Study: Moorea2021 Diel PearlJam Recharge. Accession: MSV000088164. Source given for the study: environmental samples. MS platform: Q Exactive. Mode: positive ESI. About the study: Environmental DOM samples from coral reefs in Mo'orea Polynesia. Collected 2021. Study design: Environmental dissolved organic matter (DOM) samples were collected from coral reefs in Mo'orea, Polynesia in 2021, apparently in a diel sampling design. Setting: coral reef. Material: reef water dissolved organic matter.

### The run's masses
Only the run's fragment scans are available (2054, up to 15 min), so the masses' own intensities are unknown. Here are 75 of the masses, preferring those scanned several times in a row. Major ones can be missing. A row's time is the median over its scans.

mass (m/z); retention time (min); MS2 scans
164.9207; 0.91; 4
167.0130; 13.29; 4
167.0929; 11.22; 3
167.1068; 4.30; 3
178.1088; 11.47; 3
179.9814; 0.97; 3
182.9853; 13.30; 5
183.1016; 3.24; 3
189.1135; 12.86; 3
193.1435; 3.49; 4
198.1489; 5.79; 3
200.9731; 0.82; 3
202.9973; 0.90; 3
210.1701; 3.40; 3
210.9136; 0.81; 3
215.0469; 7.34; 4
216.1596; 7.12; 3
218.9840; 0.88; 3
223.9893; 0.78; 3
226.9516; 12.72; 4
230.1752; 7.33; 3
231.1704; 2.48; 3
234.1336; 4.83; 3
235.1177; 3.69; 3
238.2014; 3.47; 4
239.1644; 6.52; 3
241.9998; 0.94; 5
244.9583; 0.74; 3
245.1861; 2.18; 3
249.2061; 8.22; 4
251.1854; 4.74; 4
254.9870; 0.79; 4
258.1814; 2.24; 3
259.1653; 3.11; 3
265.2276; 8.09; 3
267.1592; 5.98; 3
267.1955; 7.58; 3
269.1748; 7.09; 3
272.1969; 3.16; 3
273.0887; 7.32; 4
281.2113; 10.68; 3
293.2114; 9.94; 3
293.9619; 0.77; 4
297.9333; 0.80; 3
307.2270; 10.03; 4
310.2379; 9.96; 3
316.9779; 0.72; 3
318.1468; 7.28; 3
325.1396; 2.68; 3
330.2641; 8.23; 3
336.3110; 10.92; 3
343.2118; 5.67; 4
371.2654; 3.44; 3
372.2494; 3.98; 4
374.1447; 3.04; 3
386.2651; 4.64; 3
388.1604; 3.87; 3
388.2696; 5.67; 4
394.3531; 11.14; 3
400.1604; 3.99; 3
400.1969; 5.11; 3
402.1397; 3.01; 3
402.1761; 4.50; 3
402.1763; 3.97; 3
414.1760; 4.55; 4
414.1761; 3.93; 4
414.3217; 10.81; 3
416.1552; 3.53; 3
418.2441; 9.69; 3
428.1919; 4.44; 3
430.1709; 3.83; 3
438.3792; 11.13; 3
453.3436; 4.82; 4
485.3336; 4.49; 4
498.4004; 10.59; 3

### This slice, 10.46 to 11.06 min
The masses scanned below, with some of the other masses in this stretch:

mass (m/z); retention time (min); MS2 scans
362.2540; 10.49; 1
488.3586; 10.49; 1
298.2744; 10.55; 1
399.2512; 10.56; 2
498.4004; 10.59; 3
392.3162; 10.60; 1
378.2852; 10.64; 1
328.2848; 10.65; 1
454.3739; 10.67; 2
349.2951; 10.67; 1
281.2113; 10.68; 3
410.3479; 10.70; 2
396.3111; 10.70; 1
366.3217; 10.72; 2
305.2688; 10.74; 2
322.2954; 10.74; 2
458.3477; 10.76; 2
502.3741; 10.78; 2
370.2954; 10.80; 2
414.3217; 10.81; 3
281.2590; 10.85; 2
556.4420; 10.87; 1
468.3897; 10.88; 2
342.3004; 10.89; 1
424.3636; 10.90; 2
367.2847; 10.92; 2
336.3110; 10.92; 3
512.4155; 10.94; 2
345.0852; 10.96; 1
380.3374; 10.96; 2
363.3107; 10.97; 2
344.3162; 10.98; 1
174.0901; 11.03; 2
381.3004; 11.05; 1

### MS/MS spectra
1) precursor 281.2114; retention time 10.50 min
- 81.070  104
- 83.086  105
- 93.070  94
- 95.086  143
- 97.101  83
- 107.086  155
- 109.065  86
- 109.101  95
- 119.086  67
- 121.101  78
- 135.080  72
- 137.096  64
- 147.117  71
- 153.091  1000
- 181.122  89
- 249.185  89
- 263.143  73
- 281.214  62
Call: Composition C17H29O3+; not identified further.
Peak formulas, by exact mass:
- 81.070 = C6H9+
- 83.086 = C6H11+
- 93.070 = C7H9+
- 95.086 = C7H11+
- 97.101 = C7H13+
- 107.086 = C8H11+
- 109.065 = C7H9O+
- 109.101 = C8H13+
- 119.086 = C9H11+
- 121.101 = C9H13+
- 135.080 = C9H11O+
- 137.096 = C9H13O+
- 147.117 = C11H15+
- 153.091 = C9H13O2+
- 181.122 = C11H17O2+
- 249.185 = C16H25O2+
- 281.214 = precursor

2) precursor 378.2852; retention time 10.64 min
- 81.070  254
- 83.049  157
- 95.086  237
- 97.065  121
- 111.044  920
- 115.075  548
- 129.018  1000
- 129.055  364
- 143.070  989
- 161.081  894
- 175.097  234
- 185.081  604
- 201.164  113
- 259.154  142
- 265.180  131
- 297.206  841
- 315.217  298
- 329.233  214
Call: C19H40NO6+; most likely C19H36O6 as [M+NH4]+. No structure assigned.
Peak formulas, by exact mass:
- 81.070 = C6H9+
- 83.049 = C5H7O+
- 95.086 = C7H11+
- 97.065 = C6H9O+
- 111.044 = C6H7O2+
- 115.075 = C6H11O2+
- 129.018 = C5H5O4+
- 129.055 = C6H9O3+
- 143.070 = C7H11O3+
- 161.081 = C7H13O4+
- 175.097 = C8H15O4+
- 185.081 = C9H13O4+
- 201.164 = C15H21+
- 265.180 = C16H25O3+
- 297.206 = C17H29O4+
- 315.217 = C17H31O5+
- 329.233 = C18H33O5+

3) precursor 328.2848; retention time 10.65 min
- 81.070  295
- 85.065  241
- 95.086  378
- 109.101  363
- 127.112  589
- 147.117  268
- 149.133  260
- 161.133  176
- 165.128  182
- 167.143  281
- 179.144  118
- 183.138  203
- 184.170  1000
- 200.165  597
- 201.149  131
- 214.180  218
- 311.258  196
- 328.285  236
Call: Composition C19H38NO3+; not identified further.
Peak formulas, by exact mass:
- 81.070 = C6H9+
- 85.065 = C5H9O+
- 95.086 = C7H11+
- 109.101 = C8H13+
- 127.112 = C8H15O+
- 147.117 = C11H15+
- 149.133 = C11H17+
- 161.133 = C12H17+
- 165.128 = C11H17O+
- 167.143 = C11H19O+
- 179.144 = C12H19O+
- 183.138 = C11H19O2+
- 184.170 = C11H22NO+
- 200.165 = C11H22NO2+
- 201.149 = C11H21O3+
- 214.180 = C12H24NO2+
- 311.258 = C19H35O3+
- 328.285 = precursor

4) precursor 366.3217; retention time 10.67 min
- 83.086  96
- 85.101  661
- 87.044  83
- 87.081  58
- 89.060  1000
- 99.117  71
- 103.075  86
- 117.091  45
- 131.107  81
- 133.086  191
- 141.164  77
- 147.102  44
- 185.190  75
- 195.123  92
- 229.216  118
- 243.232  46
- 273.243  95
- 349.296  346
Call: C19H44NO5+; most likely C19H40O5 as [M+NH4]+. No structure assigned. Class: Organooxygen compounds.
Peak formulas, by exact mass:
- 83.086 = C6H11+
- 85.101 = C6H13+
- 87.044 = C4H7O2+
- 87.081 = C5H11O+
- 99.117 = C7H15+
- 103.075 = C5H11O2+
- 117.091 = C6H13O2+
- 131.107 = C7H15O2+
- 141.164 = C10H21+
- 147.102 = C7H15O3+
- 185.190 = C12H25O+
- 195.123 = C8H19O5+
- 273.243 = C16H33O3+
- 349.296 = C19H41O5+

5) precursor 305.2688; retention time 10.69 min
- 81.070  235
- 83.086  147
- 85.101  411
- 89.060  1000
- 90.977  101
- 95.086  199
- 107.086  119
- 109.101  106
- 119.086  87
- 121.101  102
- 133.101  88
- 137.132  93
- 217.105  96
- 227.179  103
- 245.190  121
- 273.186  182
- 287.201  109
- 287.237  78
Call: C17H37O4+; most likely C17H36O4 as [M+H]+. No structure assigned. Class: Organooxygen compounds.
Peak formulas, by exact mass:
- 81.070 = C6H9+
- 83.086 = C6H11+
- 85.101 = C6H13+
- 95.086 = C7H11+
- 107.086 = C8H11+
- 109.101 = C8H13+
- 119.086 = C9H11+
- 121.101 = C9H13+
- 133.101 = C10H13+
- 137.132 = C10H17+

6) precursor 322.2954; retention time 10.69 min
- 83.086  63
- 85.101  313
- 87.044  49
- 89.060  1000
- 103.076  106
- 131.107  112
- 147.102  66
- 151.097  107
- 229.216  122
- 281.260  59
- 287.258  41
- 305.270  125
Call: Appears at about the same time as scan 5, and together they fit one molecule, C17H36O4, as [M+H]+ there and [M+NH4]+ here. So this ion is probably C17H40NO4+.
Possible structures for C17H36O4 [M+NH4]+ (probability):
- CCCCCCCCCCOCCOCCOCC(C)O (in silico), p=0.16
- not listed, p=0.84
Peak formulas, by exact mass:
- 83.086 = C6H11+
- 85.101 = C6H13+
- 87.044 = C4H7O2+
- 103.076 = C5H11O2+
- 131.107 = C7H15O2+
- 147.102 = C7H15O3+
- 151.097 = C6H15O4+
- 229.216 = C14H29O2+
- 287.258 = C17H35O3+
- 305.270 = C17H37O4+

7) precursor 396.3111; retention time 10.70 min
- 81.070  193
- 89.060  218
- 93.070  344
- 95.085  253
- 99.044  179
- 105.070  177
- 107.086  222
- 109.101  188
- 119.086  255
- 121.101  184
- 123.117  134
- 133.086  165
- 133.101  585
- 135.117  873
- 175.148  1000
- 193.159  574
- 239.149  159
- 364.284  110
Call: C23H42NO4+; most likely C23H38O4 as [M+NH4]+. No structure assigned.
Peak formulas, by exact mass:
- 81.070 = C6H9+
- 93.070 = C7H9+
- 95.085 = C7H11+
- 99.044 = C5H7O2+
- 105.070 = C8H9+
- 107.086 = C8H11+
- 109.101 = C8H13+
- 119.086 = C9H11+
- 121.101 = C9H13+
- 123.117 = C9H15+
- 133.101 = C10H13+
- 135.117 = C10H15+
- 175.148 = C13H19+
- 193.159 = C13H21O+
- 364.284 = C22H38NO3+

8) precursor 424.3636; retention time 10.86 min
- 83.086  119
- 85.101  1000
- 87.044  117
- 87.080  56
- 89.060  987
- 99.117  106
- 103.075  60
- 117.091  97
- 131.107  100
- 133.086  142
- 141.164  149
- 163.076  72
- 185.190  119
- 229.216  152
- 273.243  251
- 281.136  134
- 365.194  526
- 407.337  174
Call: Tentatively Laureth-5, CCCCCCCCCCCCOCCOCCOCCOCCOCCO or a related isomer (C22H46O6, [M+NH4]+). Class: Organooxygen compounds.
Peak formulas, by exact mass:
- 83.086 = C6H11+
- 85.101 = C6H13+
- 87.044 = C4H7O2+
- 87.080 = C5H11O+
- 99.117 = C7H15+
- 103.075 = C5H11O2+
- 117.091 = C6H13O2+
- 131.107 = C7H15O2+
- 141.164 = C10H21+
- 185.190 = C12H25O+
- 229.216 = C14H29O2+
- 407.337 = C22H47O6+

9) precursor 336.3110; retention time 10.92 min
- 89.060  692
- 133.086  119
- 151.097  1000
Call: Likely Triethylene Glycol Monododecyl Ether, CCCCCCCCCCCCOCCOCCOCCO or a close isomer (C18H38O4, [M+NH4]+). Class: Organooxygen compounds.
Peak formulas, by exact mass:
- 151.097 = C6H15O4+

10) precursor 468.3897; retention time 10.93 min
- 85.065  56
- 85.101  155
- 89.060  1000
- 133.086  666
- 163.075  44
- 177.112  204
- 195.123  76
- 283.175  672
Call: C24H54NO7+; most likely C24H50O7 as [M+NH4]+. No structure assigned. Class: Organooxygen compounds.
Possible structures for C24H50O7 [M+NH4]+ (probability):
- Hexaethylene glycol monododecyl ether, CCCCCCCCCCCCOCCOCCOCCOCCOCCOCCO, p=0.38
- CCCCCCCCCCC(C)OCCOCCOCCOCCOCCOCCO (in silico), p=0.05
- not listed, p=0.57
Peak formulas, by exact mass:
- 85.065 = C5H9O+
- 85.101 = C6H13+
- 163.075 = C10H11O2+
- 195.123 = C8H19O5+
- 283.175 = C12H27O7+

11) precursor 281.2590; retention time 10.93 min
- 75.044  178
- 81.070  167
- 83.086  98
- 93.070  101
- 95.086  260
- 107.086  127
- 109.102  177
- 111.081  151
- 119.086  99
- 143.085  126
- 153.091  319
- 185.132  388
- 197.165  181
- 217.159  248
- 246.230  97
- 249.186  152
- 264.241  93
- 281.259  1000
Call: C17H33N2O+; most likely C17H32N2O as [M+H]+. No structure assigned. This scan alone may not settle the call.
Peak formulas, by exact mass:
- 81.070 = C6H9+
- 83.086 = C6H11+
- 93.070 = C7H9+
- 95.086 = C7H11+
- 107.086 = C8H11+
- 109.102 = C8H13+
- 111.081 = C7H11O+
- 119.086 = C9H11+
- 143.085 = C11H11+
- 197.165 = C11H21N2O+
- 281.259 = precursor

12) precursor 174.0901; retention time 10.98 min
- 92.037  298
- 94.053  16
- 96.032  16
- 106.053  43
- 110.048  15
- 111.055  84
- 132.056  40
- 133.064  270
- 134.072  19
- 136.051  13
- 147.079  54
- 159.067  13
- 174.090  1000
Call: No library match. No confident formula. Losses from the precursor: HCN to 147.079. By mass alone: 134.072 C7H8N3+, 132.056 C7H6N3+.

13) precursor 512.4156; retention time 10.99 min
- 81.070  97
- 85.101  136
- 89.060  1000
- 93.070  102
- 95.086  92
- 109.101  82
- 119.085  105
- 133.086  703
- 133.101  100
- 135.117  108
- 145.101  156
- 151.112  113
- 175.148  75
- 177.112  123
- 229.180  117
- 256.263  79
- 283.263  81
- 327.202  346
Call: C26H58NO8+; most likely C26H54O8 as [M+NH4]+. No structure assigned.
Peak formulas, by exact mass:
- 81.070 = C6H9+
- 85.101 = C6H13+
- 89.060 = C4H9O2+
- 93.070 = C7H9+
- 95.086 = C7H11+
- 109.101 = C8H13+
- 119.085 = C9H11+
- 133.086 = C6H13O3+
- 133.101 = C10H13+
- 135.117 = C10H15+
- 145.101 = C11H13+
- 151.112 = C10H15O+
- 175.148 = C13H19+
- 177.112 = C8H17O4+
- 229.180 = C13H25O3+
- 256.263 = C16H34NO+
- 327.202 = C14H31O8+

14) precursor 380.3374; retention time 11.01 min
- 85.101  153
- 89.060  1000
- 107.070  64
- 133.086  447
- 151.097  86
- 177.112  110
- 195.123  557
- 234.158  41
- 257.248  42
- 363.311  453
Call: Likely 3,6,9,12-Tetraoxatetracosan-1-ol, CCCCCCCCCCCCOCCOCCOCCOCCO or a close isomer (C20H42O5, [M+NH4]+).
Peak formulas, by exact mass:
- 85.101 = C6H13+
- 107.070 = C4H11O3+
- 151.097 = C6H15O4+
- 195.123 = C8H19O5+
- 363.311 = C20H43O5+

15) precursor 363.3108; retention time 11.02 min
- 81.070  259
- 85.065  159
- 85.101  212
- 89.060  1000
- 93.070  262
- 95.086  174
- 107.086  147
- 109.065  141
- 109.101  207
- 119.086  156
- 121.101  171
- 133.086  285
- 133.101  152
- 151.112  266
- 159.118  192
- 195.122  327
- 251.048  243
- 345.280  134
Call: Appears at about the same time as scan 14, and the two masses fit one molecule, C20H42O5, as [M+NH4]+ there and [M+H]+ here. Tentatively 3,6,9,12-Tetraoxatetracosan-1-ol, CCCCCCCCCCCCOCCOCCOCCOCCO or a related isomer (C20H42O5, [M+H]+).
Possible structures for C20H42O5 [M+H]+ (probability):
- 3,6,9,12-Tetraoxatetracosan-1-ol, CCCCCCCCCCCCOCCOCCOCCOCCO, p=0.19
- 1-[1-ethoxy-2-(2-ethoxy-2-hexoxyethoxy)ethoxy]hexane, CCCCCCOC(COCC(OCC)OCCCCCC)OCC, p=0.04
- not listed, p=0.77
Peak formulas, by exact mass:
- 81.070 = C6H9+
- 85.065 = C5H9O+
- 85.101 = C6H13+
- 93.070 = C7H9+
- 95.086 = C7H11+
- 107.086 = C8H11+
- 109.065 = C7H9O+
- 109.101 = C8H13+
- 119.086 = C9H11+
- 121.101 = C9H13+
- 133.101 = C10H13+
- 151.112 = C10H15O+
- 159.118 = C12H15+
- 195.122 = C8H19O5+

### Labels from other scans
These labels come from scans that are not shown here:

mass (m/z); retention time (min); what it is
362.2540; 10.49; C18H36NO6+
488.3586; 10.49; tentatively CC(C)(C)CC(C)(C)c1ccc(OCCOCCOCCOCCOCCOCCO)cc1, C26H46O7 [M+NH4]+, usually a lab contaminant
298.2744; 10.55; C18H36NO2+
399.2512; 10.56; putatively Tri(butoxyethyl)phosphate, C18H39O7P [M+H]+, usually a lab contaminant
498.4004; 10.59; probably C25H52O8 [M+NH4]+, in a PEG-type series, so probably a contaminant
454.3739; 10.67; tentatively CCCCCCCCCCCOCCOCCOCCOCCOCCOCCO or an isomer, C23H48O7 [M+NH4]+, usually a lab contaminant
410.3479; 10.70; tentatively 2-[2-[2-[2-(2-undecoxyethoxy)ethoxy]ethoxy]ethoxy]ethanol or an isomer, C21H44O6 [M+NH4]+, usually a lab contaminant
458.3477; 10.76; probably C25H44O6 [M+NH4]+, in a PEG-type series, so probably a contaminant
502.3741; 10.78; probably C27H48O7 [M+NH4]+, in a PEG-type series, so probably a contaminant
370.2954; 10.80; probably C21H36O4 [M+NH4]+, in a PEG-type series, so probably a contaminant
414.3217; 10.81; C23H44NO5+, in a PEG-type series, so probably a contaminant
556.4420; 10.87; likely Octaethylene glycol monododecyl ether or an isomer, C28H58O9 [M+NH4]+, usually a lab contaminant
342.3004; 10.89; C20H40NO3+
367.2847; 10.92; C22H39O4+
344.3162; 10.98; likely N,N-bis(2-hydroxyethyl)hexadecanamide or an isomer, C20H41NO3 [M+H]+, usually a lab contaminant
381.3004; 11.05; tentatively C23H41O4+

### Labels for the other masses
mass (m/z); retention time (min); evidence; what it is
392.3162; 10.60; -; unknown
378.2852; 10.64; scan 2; probably C19H36O6 [M+NH4]+
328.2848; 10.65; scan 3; C19H38NO3+
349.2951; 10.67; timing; probably [M+H]+ of the molecule that gives 366.3217 (C19H40O5), in a PEG-type series, so probably a contaminant
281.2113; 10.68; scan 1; C17H29O3+
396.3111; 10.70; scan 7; probably C23H38O4 [M+NH4]+
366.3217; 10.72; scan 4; probably C19H40O5 [M+NH4]+, in a PEG-type series, so probably a contaminant
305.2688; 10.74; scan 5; probably C17H36O4 [M+H]+
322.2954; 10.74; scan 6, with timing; probably [M+NH4]+ of the molecule that gives 305.2688 (C17H36O4)
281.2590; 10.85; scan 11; probably C17H32N2O [M+H]+
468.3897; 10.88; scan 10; probably C24H50O7 [M+NH4]+, in a PEG-type series, so probably a contaminant
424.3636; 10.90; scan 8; tentatively Laureth-5 or an isomer, C22H46O6 [M+NH4]+, usually a lab contaminant
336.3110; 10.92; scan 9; likely Triethylene Glycol Monododecyl Ether or an isomer, C18H38O4 [M+NH4]+, usually a lab contaminant
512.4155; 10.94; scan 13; probably C26H54O8 [M+NH4]+, in a PEG-type series, so probably a contaminant
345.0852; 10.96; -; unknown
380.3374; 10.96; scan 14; likely 3,6,9,12-Tetraoxatetracosan-1-ol or an isomer, C20H42O5 [M+NH4]+, usually a lab contaminant
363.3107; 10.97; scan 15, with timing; probably [M+H]+ of the molecule that gives 380.3374 (likely 3,6,9,12-Tetraoxatetracosan-1-ol or an isomer), usually a lab contaminant
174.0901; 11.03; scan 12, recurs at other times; unknown (perhaps background, or a peak's tail)

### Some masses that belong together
- At 10.72 min, 2 masses probably come from one molecule, C19H40O5, in a PEG-type series, so probably a contaminant: 366.3217 [M+NH4]+ and 349.2951 [M+H]+.
- At 10.74 min, 2 masses probably come from one molecule, C17H36O4: 305.2688 [M+H]+ and 322.2954 [M+NH4]+.
- At 10.96 min, 2 masses probably come from one molecule, likely 3,6,9,12-Tetraoxatetracosan-1-ol or an isomer (C20H42O5), usually a lab contaminant: 380.3374 [M+NH4]+ and 363.3107 [M+H]+.